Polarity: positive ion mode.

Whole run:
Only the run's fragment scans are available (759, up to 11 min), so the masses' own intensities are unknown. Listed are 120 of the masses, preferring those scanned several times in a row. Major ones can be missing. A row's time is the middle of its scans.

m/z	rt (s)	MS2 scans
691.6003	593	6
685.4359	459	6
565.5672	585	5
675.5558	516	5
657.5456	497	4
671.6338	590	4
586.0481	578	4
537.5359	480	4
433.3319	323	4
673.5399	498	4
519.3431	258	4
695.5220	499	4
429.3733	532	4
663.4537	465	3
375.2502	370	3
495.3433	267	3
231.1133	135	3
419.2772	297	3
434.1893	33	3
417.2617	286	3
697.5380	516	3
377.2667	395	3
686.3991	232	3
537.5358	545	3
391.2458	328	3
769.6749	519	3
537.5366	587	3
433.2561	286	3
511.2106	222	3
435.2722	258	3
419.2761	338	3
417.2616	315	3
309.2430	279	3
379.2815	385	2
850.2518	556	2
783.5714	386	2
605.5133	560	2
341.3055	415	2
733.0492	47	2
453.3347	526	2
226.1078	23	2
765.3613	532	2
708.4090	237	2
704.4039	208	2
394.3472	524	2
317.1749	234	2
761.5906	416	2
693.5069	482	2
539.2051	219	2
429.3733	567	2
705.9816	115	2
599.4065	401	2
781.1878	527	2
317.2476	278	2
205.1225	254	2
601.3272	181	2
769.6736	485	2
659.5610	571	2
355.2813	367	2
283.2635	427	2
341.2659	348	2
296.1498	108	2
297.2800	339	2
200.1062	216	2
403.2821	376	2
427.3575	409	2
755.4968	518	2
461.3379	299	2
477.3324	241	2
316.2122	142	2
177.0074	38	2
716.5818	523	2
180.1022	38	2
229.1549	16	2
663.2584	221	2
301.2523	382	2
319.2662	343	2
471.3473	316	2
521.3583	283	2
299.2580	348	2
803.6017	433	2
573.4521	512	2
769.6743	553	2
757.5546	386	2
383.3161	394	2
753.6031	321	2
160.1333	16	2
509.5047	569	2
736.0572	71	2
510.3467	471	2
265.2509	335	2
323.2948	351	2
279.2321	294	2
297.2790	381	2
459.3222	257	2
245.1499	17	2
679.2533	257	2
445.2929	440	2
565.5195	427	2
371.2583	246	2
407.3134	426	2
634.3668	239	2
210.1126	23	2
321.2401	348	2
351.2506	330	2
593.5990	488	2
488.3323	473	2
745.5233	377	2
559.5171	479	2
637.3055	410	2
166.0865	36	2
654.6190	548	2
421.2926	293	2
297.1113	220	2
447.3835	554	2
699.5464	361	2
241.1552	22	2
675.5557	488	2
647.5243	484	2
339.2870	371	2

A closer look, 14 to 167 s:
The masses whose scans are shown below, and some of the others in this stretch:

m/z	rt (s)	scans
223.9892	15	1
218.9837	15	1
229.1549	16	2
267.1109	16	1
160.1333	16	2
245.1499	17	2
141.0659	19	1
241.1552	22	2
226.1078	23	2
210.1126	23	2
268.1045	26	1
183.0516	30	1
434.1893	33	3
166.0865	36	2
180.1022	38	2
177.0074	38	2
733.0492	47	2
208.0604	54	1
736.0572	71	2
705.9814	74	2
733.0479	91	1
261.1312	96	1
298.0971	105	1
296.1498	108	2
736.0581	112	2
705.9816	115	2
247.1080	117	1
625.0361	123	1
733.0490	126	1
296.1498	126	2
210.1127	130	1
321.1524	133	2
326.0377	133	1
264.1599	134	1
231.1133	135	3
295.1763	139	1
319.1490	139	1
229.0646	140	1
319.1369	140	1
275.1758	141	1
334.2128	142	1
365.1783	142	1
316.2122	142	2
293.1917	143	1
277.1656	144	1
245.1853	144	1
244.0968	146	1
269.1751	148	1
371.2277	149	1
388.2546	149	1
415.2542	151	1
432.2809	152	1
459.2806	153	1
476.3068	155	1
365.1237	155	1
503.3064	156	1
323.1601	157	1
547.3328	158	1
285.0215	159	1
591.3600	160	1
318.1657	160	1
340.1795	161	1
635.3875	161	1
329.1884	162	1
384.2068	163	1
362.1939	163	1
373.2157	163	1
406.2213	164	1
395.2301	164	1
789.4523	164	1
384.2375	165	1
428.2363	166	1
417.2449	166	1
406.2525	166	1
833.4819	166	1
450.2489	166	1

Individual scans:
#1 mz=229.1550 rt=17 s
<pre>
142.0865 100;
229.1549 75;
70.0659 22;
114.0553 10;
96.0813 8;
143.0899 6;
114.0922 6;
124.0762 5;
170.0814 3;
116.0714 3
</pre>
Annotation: Tentatively Tmap, CC(C(=O)N1CCCC1C(=O)[O-])[N+](C)(C)C (C11H21N2O3, [M]+). Confidence 0.69.
Annotated peaks: 70.0659 C4H8N+ loss of C7H13NO3; 96.0813 C6H10N+ loss of C5H11NO3; 114.0553 C5H8NO2+ loss of C6H13NO; 114.0922 C6H12NO+ loss of C5H9NO2; 124.0762 C7H10NO+ loss of C4H11NO2; 142.0865 C7H12NO2+ loss of C4H9NO; 229.1549 C11H21N2O3+ (precursor)
Candidates, with the chance of each: Tmap, CC(C(=O)N1CCCC1C(=O)[O-])[N+](C)(C)C as [M]+ 0.69; C[N+](C)(C)CCC(=O)N1CCCC1C(=O)O as [M]+ (in silico) 0.03; not listed 0.28

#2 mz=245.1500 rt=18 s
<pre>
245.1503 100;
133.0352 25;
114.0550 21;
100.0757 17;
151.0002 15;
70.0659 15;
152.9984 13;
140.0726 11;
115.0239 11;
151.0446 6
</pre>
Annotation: Ion formula C11H21N2O4+; adduct and structure open. This scan alone may not settle the call.

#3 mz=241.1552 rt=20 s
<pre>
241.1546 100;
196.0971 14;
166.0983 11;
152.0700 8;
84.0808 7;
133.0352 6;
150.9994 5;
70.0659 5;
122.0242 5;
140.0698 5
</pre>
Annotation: Ion formula probably C12H21N2O3+. Confidence 0.54.
Annotated peaks: 70.0659 C4H8N+ loss of C8H13NO3; 84.0808 C5H10N+ loss of C7H11NO3; 122.0242 C6H4NO2+; 140.0698 C7H10NO2+ loss of C5H11NO; 152.0700 C8H10NO2+ loss of C4H11NO; 166.0983 C10H14O2+•; 196.0971 C10H14NO3+ loss of C2H7N; 241.1546 C12H21N2O3+ (precursor)

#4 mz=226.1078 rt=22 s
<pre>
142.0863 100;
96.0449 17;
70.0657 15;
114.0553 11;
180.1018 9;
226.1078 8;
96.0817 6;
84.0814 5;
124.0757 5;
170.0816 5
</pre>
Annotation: Likely formula C11H15NO4 ([M+H]+, ion C11H16NO4+). Confidence 0.95. Likely class: Carboxylic acids and derivatives.
Annotated peaks: 70.0657 C4H8N+ loss of C7H8O4; 84.0814 C5H10N+ loss of C6H6O4; 96.0449 C5H6NO+ loss of C6H10O3; 96.0817 C6H10N+ loss of C5H6O4; 114.0553 C5H8NO2+ loss of C6H8O2; 124.0757 C7H10NO+ loss of C4H6O3; 142.0863 C7H12NO2+ loss of C4H4O2; 170.0816 C8H12NO3+ loss of C3H4O; 180.1018 C10H14NO2+ loss of CH2O2; 226.1078 C11H16NO4+ (precursor)
Candidates for C11H15NO4 [M+H]+, with the chance of each: C#CCOC(C)C(=O)N1CCCC1C(=O)O (in silico) 0.14; 2-O-ethyl 1-O-prop-2-ynyl pyrrolidine-1,2-dicarboxylate, C#CCOC(=O)N1CCCC1C(=O)OCC 0.04; not listed 0.82

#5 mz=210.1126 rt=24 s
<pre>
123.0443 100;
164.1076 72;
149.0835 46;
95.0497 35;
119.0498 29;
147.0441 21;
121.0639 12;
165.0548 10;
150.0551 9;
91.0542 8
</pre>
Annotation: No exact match. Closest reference: Tyrosine, NC(Cc1ccc(O)cc1)C(=O)O ([M+H]+ 182.0812), shifted by +28.0313 (+C2H4). Ion C11H16NO3+, neutral C11H15NO3. Treat the relationship as a lead only.
Annotated peaks: 91.0542 C7H7+ loss of C4H9NO3; 95.0497 C6H7O+ loss of C5H9NO2; 119.0498 C8H7O+ loss of C3H9NO2; 123.0443 C7H7O2+ loss of C4H9NO; 147.0441 C9H7O2+; 164.1076 C10H14NO+ loss of CH2O2; 165.0548 C9H9O3+ loss of C2H7N

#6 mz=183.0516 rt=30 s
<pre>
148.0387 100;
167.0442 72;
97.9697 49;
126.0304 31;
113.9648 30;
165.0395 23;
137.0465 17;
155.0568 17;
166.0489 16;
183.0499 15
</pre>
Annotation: Likely formula C6H6N4O3 ([M+H]+, ion C6H7N4O3+). Confidence 0.93.
Annotated peaks: 126.0304 C4H4N3O2+ loss of C2H3NO; 137.0465 C5H5N4O+ loss of CH2O2; 148.0387 C6H4N4O+•; 155.0568 C5H7N4O2+ loss of CO; 166.0489 C6H6N4O2+•; 183.0499 C6H7N4O3+ (precursor)
Candidates for C6H6N4O3 [M+H]+, with the chance of each: 9-Methyluric acid, Cn1c(=O)[nH]c2c(=O)[nH]c(=O)[nH]c21 0.27; O=c1[nH]cc([NH+]([O-])O)c2nc[nH]c12 0.10; not listed 0.63

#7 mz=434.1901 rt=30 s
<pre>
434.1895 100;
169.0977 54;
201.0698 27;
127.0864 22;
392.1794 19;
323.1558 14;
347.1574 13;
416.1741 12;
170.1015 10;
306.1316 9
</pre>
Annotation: Likely formula C17H31N5O4S2 ([M+H]+, ion C17H32N5O4S2+). This scan alone may not settle the call. Confidence 0.80.
Annotated peaks: 127.0864 C6H11N2O+; 169.0977 C8H13N2O2+; 306.1316 C12H24N3O2S2+ loss of C5H8N2O2; 347.1574 C14H27N4O2S2+ loss of C3H5NO2; 392.1794 C15H30N5O3S2+ loss of C2H2O; 434.1895 C17H32N5O4S2+ (precursor)

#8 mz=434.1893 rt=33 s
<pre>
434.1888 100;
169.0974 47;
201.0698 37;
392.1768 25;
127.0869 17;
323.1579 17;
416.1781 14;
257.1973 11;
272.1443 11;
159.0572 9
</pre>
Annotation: Likely formula C17H31N5O4S2 ([M+H]+, ion C17H32N5O4S2+). This scan alone may not settle the call. Confidence 0.81.
Annotated peaks: 127.0869 C6H11N2O+; 169.0974 C8H13N2O2+; 257.1973 C12H25N4O2+ loss of C5H7NO2S2; 272.1443 C12H22N3O2S+ loss of C5H10N2O2S; 323.1579 C12H27N4O2S2+ loss of C5H5NO2; 392.1768 C15H30N5O3S2+ loss of C2H2O; 416.1781 C17H30N5O3S2+ loss of H2O; 434.1888 C17H32N5O4S2+ (precursor)

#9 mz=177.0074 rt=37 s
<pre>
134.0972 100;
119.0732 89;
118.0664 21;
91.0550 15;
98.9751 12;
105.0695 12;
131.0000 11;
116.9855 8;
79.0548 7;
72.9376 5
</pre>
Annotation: Not annotated.

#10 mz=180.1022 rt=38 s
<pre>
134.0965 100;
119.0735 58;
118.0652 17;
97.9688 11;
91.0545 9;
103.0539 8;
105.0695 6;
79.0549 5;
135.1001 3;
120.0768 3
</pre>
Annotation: Likely formula C10H13NO2 ([M+H]+, ion C10H14NO2+). Confidence 0.98.
Annotated peaks: 79.0549 C6H7+ loss of C4H7NO2; 91.0545 C7H7+ loss of C3H7NO2; 103.0539 C8H7+ loss of C2H7NO2; 105.0695 C8H9+ loss of C2H5NO2; 118.0652 C8H8N+ loss of C2H6O2; 119.0735 C8H9N+•; 134.0965 C9H12N+ loss of CH2O2
Candidates for C10H13NO2 [M+H]+, with the chance of each: N-Methylphenylalanine, CNC(Cc1ccccc1)C(=O)O 0.46; not listed 0.54

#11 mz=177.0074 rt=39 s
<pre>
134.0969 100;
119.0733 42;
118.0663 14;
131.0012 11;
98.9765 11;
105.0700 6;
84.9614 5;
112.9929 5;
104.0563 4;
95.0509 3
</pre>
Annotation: Neutral losses: CH2O2 to 131.0012.

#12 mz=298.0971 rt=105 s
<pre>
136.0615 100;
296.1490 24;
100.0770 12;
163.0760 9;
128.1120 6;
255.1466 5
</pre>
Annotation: Likely formula C11H15N5O3S ([M+H]+, ion C11H16N5O3S+). Confidence 0.85.
Annotated peaks: 100.0770 C5H10NO+ loss of C6H6N4O2S; 136.0615 C5H6N5+ loss of C6H10O3S
Candidates for C11H15N5O3S [M+H]+, with the chance of each: 5'-methylthioadenosine, CSCC1OC(n2cnc3c(N)ncnc32)C(O)C1O 0.46; CSC1C(O)C(CO)OC1n1cnc2c(N)ncnc21 0.05; CC1(n2cnc3c(N)ncnc32)OC(CO)C(O)C1S 0.03; not listed 0.46

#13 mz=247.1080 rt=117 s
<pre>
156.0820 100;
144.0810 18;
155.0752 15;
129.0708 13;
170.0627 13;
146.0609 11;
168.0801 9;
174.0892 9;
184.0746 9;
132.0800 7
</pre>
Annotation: Likely formula C13H14N2O3 ([M+H]+, ion C13H15N2O3+). Confidence 0.98.
Annotated peaks: 129.0708 C10H9+ loss of C3H6N2O3; 132.0800 C9H10N+ loss of C4H5NO3; 144.0810 C10H10N+ loss of C3H5NO3; 146.0609 C9H8NO+ loss of C4H7NO2; 156.0820 C11H10N+ loss of C2H5NO3; 168.0801 C12H10N+ loss of CH5NO3
Candidates for C13H14N2O3 [M+H]+, with the chance of each: O=C(O)C1Cc2c([nH]c3ccccc23)C(CO)N1 0.38; 3-(2-acetyl-1H-indol-3-yl)-2-aminopropanoic acid, CC(=O)c1[nH]c2ccccc2c1CC(N)C(=O)O 0.04; 3-(3-acetylindol-3-yl)-2-aminopropanoic acid, CC(=O)C1(CC(N)C(=O)O)C=Nc2ccccc21 0.03; not listed 0.55

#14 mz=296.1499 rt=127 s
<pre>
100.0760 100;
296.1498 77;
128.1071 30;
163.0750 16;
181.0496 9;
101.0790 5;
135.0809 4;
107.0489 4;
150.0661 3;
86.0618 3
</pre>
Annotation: Likely formula C15H21NO5 ([M+H]+, ion C15H22NO5+). Confidence 0.98. Likely class: Benzene and substituted derivatives.
Annotated peaks: 100.0760 C5H10NO+ loss of C10H12O4; 107.0489 C7H7O+ loss of C8H15NO4; 128.1071 C7H14NO+ loss of C8H8O4; 135.0809 C9H11O+ loss of C6H11NO4; 163.0750 C10H11O2+ loss of C5H11NO3; 181.0496 C9H9O4+ loss of C6H13NO; 296.1498 C15H22NO5+ (precursor)
Candidates for C15H21NO5 [M+H]+, with the chance of each: O=C(O)COc1ccc(OCCCN2CCOCC2)cc1 (in silico) 0.20; not listed 0.80

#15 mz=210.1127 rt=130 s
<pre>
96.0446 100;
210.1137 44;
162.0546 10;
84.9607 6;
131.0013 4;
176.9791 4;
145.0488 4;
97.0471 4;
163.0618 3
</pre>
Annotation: Ion formula probably C11H16NO3+. Confidence 0.76.
Annotated peaks: 96.0446 C5H6NO+ loss of C6H10O2; 162.0546 C9H8NO2+; 210.1137 C11H16NO3+ (precursor)
Candidates for C11H15NO3 [M+H]+, with the chance of each: 2-(3-hydroxypyridin-1-ium-1-yl)-4-methylpentanoate, CC(C)CC(C(=O)[O-])[n+]1cccc(O)c1 0.14; not listed 0.86

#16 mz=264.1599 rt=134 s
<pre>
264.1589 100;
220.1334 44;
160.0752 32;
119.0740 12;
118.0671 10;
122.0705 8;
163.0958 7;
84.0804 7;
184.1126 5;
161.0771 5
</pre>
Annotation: Likely formula C15H21NO3 ([M+H]+, ion C15H22NO3+). Confidence 0.78.
Annotated peaks: 84.0804 C5H10N+ loss of C10H12O3; 119.0740 C8H9N+•; 160.0752 C10H10NO+ loss of C5H12O2; 184.1126 C13H14N+; 220.1334 C13H18NO2+ loss of C2H4O; 264.1589 C15H22NO3+ (precursor)

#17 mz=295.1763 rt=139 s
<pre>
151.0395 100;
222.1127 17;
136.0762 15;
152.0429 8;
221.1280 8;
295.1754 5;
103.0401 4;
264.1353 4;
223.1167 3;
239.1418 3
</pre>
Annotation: Ion formula probably C14H23N4O3+. This ion alone may not settle the call. Confidence 0.83.
Annotated peaks: 136.0762 C8H10NO+ loss of C6H13N3O2; 151.0395 C8H7O3+ loss of C6H16N4; 221.1280 C12H17N2O2+ loss of C2H6N2O; 222.1127 C12H16NO3+ loss of C2H7N3; 295.1754 C14H23N4O3+ (precursor)

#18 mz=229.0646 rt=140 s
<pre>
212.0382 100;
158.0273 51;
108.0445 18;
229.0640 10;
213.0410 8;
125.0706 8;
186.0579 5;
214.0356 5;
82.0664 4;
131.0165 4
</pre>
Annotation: Likely formula C9H12N2O3S ([M+H]+, ion C9H13N2O3S+). Confidence 0.93.
Annotated peaks: 108.0445 C6H6NO+ loss of C3H7NO2S; 125.0706 C6H9N2O+ loss of C3H4O2S; 158.0273 C6H8NO2S+ loss of C3H5NO; 186.0579 C8H12NO2S+ loss of HNCO; 212.0382 C9H10NO3S+ loss of NH3; 229.0640 C9H13N2O3S+ (precursor)

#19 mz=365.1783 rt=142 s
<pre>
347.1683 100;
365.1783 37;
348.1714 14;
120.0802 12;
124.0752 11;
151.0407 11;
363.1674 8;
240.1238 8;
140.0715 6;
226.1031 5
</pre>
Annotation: Neutral losses: H2O to 347.1683. Small ions: 140.0715 C7H10NO2+.

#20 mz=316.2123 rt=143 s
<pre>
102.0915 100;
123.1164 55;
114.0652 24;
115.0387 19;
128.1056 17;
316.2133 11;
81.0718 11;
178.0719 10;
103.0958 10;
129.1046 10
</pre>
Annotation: Likely formula C16H29NO5 ([M+H]+, ion C16H30NO5+). Confidence 0.85.
Annotated peaks: 102.0915 C5H12NO+; 115.0387 C5H7O3+; 123.1164 C9H15+ loss of C7H15NO5; 178.0719 C6H12NO5+ loss of C10H18; 316.2133 C16H30NO5+ (precursor)
Candidates for C16H29NO5 [M+H]+, with the chance of each: COC(=O)CCC(=O)OCCN1C(C)(C)CC(O)CC1(C)C 0.11; CC1(C)CC(OC(=O)CCCC(=O)O)CC(C)(C)N1CCO (in silico) 0.03; COC(=O)CCC(=O)OC1CC(C)(C)N(CCO)C(C)(C)C1 (in silico) 0.03; not listed 0.83

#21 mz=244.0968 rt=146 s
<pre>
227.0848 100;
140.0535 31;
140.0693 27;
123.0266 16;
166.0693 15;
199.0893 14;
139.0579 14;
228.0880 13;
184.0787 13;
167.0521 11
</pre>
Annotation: Ion formula probably C14H14NO3+. This scan alone may not settle the call. Some main peaks are unassigned, so the spectrum may be mixed.

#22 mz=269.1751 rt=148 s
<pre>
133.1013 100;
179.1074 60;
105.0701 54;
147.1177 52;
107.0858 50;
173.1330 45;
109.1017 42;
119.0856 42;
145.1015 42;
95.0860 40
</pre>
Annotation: Level 3: related to the [M+H]+ ion of artemisinin, CC1CCC2C(C)C(=O)OC3OC4(C)CCC1C32OO4, with +H2 -O (-13.9793 Da). Formula C15H24O4, [M+H]+. Likely change: a carbonyl reduced to CH2. The formula is firmer than the structure.
Annotated peaks: 95.0860 C7H11+ loss of C8H14O4; 105.0701 C8H9+ loss of C7H16O4; 107.0858 C8H11+ loss of C7H14O4; 109.1017 C8H13+ loss of C7H12O4; 119.0856 C9H11+ loss of C6H14O4; 133.1013 C10H13+ loss of C5H12O4; 145.1015 C11H13+; 147.1177 C11H15+ loss of C4H10O4; 173.1330 C13H17+; 179.1074 C11H15O2+ loss of C4H10O2

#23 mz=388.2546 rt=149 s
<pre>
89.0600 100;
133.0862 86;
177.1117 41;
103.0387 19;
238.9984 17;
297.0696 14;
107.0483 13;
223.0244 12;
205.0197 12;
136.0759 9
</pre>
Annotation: [M+NH4]+ of C16H34O9, probably Octaethylene glycol, OCCOCCOCCOCCOCCOCCOCCOCCO. Confidence 0.81.
Annotated peaks: 89.0600 C4H9O2+ (piece *CCOCCO); 103.0387 C4H7O3+; 107.0483 C7H7O+; 133.0862 C6H13O3+ (piece *CCOCCOCCO); 177.1117 C8H17O4+ (piece *CCOCCOCCOCCO)
Candidates for C16H34O9 [M+NH4]+, with the chance of each: Octaethylene glycol, OCCOCCOCCOCCOCCOCCOCCOCCO 0.81; not listed 0.19

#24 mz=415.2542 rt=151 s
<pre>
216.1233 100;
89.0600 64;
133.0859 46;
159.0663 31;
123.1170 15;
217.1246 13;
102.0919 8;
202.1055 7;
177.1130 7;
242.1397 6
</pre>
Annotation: Ion formula C18H39O10+; adduct and structure open. Confidence 1.00. Likely class: Organooxygen compounds.
Annotated peaks: 89.0600 C4H9O2+; 123.1170 C9H15+; 133.0859 C6H13O3+; 159.0663 C7H11O4+; 177.1130 C8H17O4+

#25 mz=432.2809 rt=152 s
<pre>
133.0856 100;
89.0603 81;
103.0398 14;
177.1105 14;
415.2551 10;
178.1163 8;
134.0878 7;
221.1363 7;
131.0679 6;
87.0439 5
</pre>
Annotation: [M+NH4]+ of C18H38O10, probably Nonaethylene glycol, OCCOCCOCCOCCOCCOCCOCCOCCOCCO. Confidence 0.84. Likely class: Organooxygen compounds.
Annotated peaks: 87.0439 C4H7O2+; 89.0603 C4H9O2+ (piece *CCOCCO); 103.0398 C4H7O3+; 133.0856 C6H13O3+ (piece *CCOCCOCCO); 415.2551 C18H39O10+ loss of NH3
Candidates for C18H38O10 [M+NH4]+, with the chance of each: Nonaethylene glycol, OCCOCCOCCOCCOCCOCCOCCOCCOCCO 0.84; not listed 0.16

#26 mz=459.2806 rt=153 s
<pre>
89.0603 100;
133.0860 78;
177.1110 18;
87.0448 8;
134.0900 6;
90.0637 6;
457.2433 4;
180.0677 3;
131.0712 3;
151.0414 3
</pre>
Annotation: [M+H]+ of C20H42O11, probably decaethylene glycol, OCCOCCOCCOCCOCCOCCOCCOCCOCCOCCO. Confidence 0.79. Likely class: Organooxygen compounds. This scan alone may not settle the call.
Annotated peaks: 87.0448 C4H7O2+; 89.0603 C4H9O2+ (piece *CCOCCO); 133.0860 C6H13O3+ (piece *CCOCCOCCO)
Candidates for C20H42O11 [M+H]+, with the chance of each: decaethylene glycol, OCCOCCOCCOCCOCCOCCOCCOCCOCCOCCO 0.79; not listed 0.21

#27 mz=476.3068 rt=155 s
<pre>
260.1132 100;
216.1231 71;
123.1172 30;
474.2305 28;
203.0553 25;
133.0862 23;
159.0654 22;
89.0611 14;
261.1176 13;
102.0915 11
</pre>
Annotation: Comes out with scan 26, and the two masses fit one molecule, C20H42O11, as [M+H]+ there and [M+NH4]+ here. So this ion is probably C20H46NO11+.
Annotated peaks: 89.0611 C4H9O2+; 123.1172 C9H15+; 133.0862 C6H13O3+; 159.0654 C7H11O4+; 203.0553 C8H11O6+; 216.1231 C10H18NO4+; 260.1132 C11H18NO6+

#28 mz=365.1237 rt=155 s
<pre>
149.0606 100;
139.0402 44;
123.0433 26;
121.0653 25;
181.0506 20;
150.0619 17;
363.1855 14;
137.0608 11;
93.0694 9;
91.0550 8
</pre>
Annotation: Likely formula C18H20O8 ([M+H]+, ion C18H21O8+). Confidence 0.80.
Annotated peaks: 91.0550 C7H7+; 93.0694 C7H9+; 121.0653 C8H9O+; 123.0433 C7H7O2+; 137.0608 C8H9O2+; 139.0402 C7H7O3+; 149.0606 C9H9O2+; 181.0506 C9H9O4+ loss of C9H12O4

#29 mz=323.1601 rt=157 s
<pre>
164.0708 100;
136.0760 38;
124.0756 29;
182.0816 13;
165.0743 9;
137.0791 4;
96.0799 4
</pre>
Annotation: Ion formula probably C16H23N2O5+. Confidence 0.51.
Annotated peaks: 124.0756 C7H10NO+ loss of C9H13NO4; 136.0760 C8H10NO+ loss of C8H13NO4; 164.0708 C9H10NO2+ loss of C7H13NO3; 182.0816 C9H12NO3+ loss of C7H11NO2

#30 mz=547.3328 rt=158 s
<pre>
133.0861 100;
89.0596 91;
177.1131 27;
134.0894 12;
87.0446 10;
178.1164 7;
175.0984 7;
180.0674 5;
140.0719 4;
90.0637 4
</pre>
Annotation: Tentatively dodecaethylene glycol, OCCOCCOCCOCCOCCOCCOCCOCCOCCOCCOCCOCCO (C24H50O13, [M+H]+). Confidence 0.68. Likely class: Organooxygen compounds.
Annotated peaks: 87.0446 C4H7O2+; 89.0596 C4H9O2+; 133.0861 C6H13O3+; 177.1131 C8H17O4+
Candidates for C24H50O13 [M+H]+, with the chance of each: dodecaethylene glycol, OCCOCCOCCOCCOCCOCCOCCOCCOCCOCCOCCOCCO 0.68; not listed 0.32

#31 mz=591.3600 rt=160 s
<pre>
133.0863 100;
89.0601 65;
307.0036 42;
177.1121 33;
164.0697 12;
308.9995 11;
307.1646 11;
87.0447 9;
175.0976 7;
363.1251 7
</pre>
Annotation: Tentatively HO-PEG13-OH, OCCOCCOCCOCCOCCOCCOCCOCCOCCOCCOCCOCCOCCO (C26H54O14, [M+H]+). Confidence 0.67. Likely class: Organooxygen compounds.
Annotated peaks: 87.0447 C4H7O2+; 89.0601 C4H9O2+; 133.0863 C6H13O3+; 175.0976 C8H15O4+; 177.1121 C8H17O4+
Candidates for C26H54O14 [M+H]+, with the chance of each: HO-PEG13-OH, OCCOCCOCCOCCOCCOCCOCCOCCOCCOCCOCCOCCOCCO 0.67; not listed 0.33

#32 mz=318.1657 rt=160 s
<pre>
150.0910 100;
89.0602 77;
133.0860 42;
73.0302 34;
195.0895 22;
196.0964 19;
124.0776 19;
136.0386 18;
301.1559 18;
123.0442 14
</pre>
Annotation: Ion formula probably C13H24N3O6+. This spectrum alone may not be enough to confirm it. Confidence 0.70.
Annotated peaks: 89.0602 C4H9O2+; 123.0442 C7H7O2+ loss of C6H17N3O4; 133.0860 C6H13O3+ loss of C7H11N3O3; 136.0386 C7H6NO2+; 150.0910 C9H12NO+ loss of C4H12N2O5; 195.0895 C10H13NO3+•; 196.0964 C10H14NO3+ loss of C3H10N2O3
Candidates for C13H23N3O6 [M+H]+, with the chance of each: Ala-Val-Glu, CC(N)C(=O)NC(C(=O)NC(CCC(=O)O)C(=O)O)C(C)C 0.06; Val-Ala-Glu, CC(NC(=O)C(N)C(C)C)C(=O)NC(CCC(=O)O)C(=O)O 0.04; not listed 0.90

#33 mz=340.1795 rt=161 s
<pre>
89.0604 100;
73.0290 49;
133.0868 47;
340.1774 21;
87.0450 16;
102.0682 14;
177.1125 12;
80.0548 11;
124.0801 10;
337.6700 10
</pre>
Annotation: Ranked ion formulas (unconfirmed): C14H30NO6S+, score 0.13. Small ions: 133.0868 C6H13O3+, 89.0604 C4H9O2+, 87.0450 C4H7O2+, 73.0290 C3H5O2+. Commonly read as 133.0868 (polyethylene glycol unit), 89.0604 (polyethylene glycol unit), though other structures fit.

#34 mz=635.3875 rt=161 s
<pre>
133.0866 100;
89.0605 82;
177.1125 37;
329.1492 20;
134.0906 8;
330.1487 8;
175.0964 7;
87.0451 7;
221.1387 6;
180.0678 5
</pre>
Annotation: [M+H]+ of C28H58O15, probably HO-PEG14-OH, OCCOCCOCCOCCOCCOCCOCCOCCOCCOCCOCCOCCOCCOCCO. Confidence 0.79. Likely class: Organooxygen compounds.
Annotated peaks: 87.0451 C4H7O2+; 89.0605 C4H9O2+ (piece *CCOCCO); 133.0866 C6H13O3+ (piece *CCOCCOCCO); 175.0964 C8H15O4+; 177.1125 C8H17O4+ (piece *CCOCCOCCOCCO); 221.1387 C10H21O5+ (piece *CCOCCOCCOCCOCCO)
Candidates for C28H58O15 [M+H]+, with the chance of each: HO-PEG14-OH, OCCOCCOCCOCCOCCOCCOCCOCCOCCOCCOCCOCCOCCOCCO 0.79; not listed 0.21

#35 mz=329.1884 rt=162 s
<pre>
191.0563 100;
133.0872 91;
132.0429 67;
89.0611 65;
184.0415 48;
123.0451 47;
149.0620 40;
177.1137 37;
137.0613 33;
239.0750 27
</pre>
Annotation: Small ions: 123.0451 C7H7O2+.

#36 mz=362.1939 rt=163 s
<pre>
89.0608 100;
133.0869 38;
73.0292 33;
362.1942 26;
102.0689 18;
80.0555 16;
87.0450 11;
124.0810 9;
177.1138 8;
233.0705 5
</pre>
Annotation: Small ions: 133.0869 C6H13O3+, 89.0608 C4H9O2+, 87.0450 C4H7O2+, 73.0292 C3H5O2+. Commonly read as 133.0869 (polyethylene glycol unit), 89.0608 (polyethylene glycol unit), though other structures fit.

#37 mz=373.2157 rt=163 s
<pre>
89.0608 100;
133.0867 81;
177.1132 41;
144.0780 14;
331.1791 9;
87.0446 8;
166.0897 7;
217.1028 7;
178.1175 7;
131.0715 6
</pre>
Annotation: Probably not a sample metabolite as such: magnesium adduct ion, MgC17H35NO4S+. Confidence 0.54.

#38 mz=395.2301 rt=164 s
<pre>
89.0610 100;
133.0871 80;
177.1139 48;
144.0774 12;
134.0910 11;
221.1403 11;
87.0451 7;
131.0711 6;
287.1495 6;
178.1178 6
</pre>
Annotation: Probably not a sample metabolite as such: magnesium adduct ion, MgC18H33N3O5+. Confidence 0.52.

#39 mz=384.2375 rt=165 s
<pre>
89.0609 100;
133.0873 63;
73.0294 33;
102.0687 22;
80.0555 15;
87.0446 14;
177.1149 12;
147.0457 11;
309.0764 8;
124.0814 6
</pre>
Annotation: Ranked ion formulas (unconfirmed): C20H34NO6+, score 0.57. Under C20H34NO6+: peaks explained: 133.0873 C6H13O3+, 89.0609 C4H9O2+, 87.0446 C4H7O2+, 73.0294 C3H5O2+.

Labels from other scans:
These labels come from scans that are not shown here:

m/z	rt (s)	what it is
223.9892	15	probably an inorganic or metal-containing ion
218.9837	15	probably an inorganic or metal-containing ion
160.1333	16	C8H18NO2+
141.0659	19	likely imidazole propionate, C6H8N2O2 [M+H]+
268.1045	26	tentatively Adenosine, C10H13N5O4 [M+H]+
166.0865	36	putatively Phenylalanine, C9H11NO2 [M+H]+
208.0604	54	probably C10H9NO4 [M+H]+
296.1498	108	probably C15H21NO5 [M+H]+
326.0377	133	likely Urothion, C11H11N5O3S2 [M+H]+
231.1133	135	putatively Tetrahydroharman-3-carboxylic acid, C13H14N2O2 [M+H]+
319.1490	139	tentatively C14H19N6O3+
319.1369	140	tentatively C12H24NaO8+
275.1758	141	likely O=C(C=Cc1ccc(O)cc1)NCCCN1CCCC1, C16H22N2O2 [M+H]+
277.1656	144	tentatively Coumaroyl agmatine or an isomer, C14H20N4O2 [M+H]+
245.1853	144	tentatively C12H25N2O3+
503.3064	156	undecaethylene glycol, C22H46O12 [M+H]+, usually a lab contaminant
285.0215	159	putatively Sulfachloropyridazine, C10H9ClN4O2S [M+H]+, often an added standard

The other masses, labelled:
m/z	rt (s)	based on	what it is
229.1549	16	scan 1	tentatively Tmap, C11H21N2O3 [M]+
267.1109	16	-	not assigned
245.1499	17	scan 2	probably C11H21N2O4+
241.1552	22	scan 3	tentatively C12H21N2O3+
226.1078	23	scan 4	probably C11H15NO4 [M+H]+
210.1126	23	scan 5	probably C11H15NO3 [M+H]+
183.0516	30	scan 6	probably C6H6N4O3 [M+H]+
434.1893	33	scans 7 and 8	probably C17H31N5O4S2 [M+H]+
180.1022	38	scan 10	probably C10H13NO2 [M+H]+
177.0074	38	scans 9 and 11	not assigned
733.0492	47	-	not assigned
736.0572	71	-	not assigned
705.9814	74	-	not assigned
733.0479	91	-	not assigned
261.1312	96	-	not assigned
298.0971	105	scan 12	probably C11H15N5O3S [M+H]+
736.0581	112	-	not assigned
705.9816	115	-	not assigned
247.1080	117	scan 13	probably C13H14N2O3 [M+H]+
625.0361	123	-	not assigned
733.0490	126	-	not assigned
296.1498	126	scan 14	probably C15H21NO5 [M+H]+
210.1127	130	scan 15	tentatively C11H16NO3+
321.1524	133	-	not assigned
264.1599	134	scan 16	probably C15H21NO3 [M+H]+
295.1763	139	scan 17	tentatively C14H23N4O3+
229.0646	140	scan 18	probably C9H12N2O3S [M+H]+
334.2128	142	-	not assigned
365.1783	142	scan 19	not assigned
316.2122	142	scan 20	probably C16H29NO5 [M+H]+
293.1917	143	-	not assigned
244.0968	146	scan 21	tentatively C14H14NO3+ (the spectrum may be mixed)
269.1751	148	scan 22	probably C15H24O4 [M+H]+
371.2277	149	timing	probably [M+H]+ of the molecule that gives 388.2546 (likely Octaethylene glycol), usually a lab contaminant
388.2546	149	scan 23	likely Octaethylene glycol, C16H34O9 [M+NH4]+, usually a lab contaminant
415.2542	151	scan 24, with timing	probably [M+H]+ of the molecule that gives 432.2809 (likely Nonaethylene glycol), usually a lab contaminant
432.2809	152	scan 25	likely Nonaethylene glycol, C18H38O10 [M+NH4]+, usually a lab contaminant
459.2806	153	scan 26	likely decaethylene glycol, C20H42O11 [M+H]+, usually a lab contaminant
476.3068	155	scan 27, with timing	probably [M+NH4]+ of the molecule that gives 459.2806 (likely decaethylene glycol), usually a lab contaminant
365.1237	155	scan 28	probably C18H20O8 [M+H]+
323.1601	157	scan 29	tentatively C16H23N2O5+
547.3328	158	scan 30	tentatively dodecaethylene glycol, C24H50O13 [M+H]+, usually a lab contaminant
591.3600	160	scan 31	tentatively HO-PEG13-OH, C26H54O14 [M+H]+, usually a lab contaminant
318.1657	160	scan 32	tentatively C13H24N3O6+
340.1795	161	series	probably an ethoxylated polymer, one of a series with steps of C2H4O
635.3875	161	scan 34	likely HO-PEG14-OH, C28H58O15 [M+H]+, usually a lab contaminant
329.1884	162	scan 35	not assigned
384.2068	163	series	probably an ethoxylated polymer, one of a series with steps of C2H4O
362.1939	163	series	probably an ethoxylated polymer, one of a series with steps of C2H4O
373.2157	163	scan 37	probably a magnesium adduct ion, in a PEG-type series, so probably a contaminant
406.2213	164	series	probably an ethoxylated polymer, one of a series with steps of C2H4O
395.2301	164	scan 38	probably a magnesium adduct ion, in a PEG-type series, so probably a contaminant
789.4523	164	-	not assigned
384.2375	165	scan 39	not assigned
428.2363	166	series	probably an ethoxylated polymer, one of a series with steps of C2H4O
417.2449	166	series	probably an ethoxylated polymer, one of a series with steps of C2H4O
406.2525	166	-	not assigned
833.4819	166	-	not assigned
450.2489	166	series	probably an ethoxylated polymer, one of a series with steps of C2H4O

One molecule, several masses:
- At 149 s, 2 masses probably come from one molecule, likely Octaethylene glycol (C16H34O9), usually a lab contaminant: 388.2546 [M+NH4]+ and 371.2277 [M+H]+.
- At 152 s, 2 masses probably come from one molecule, likely Nonaethylene glycol (C18H38O10), usually a lab contaminant: 432.2809 [M+NH4]+ and 415.2542 [M+H]+.
- At 153 s, 2 masses probably come from one molecule, likely decaethylene glycol (C20H42O11), usually a lab contaminant: 459.2806 [M+H]+ and 476.3068 [M+NH4]+.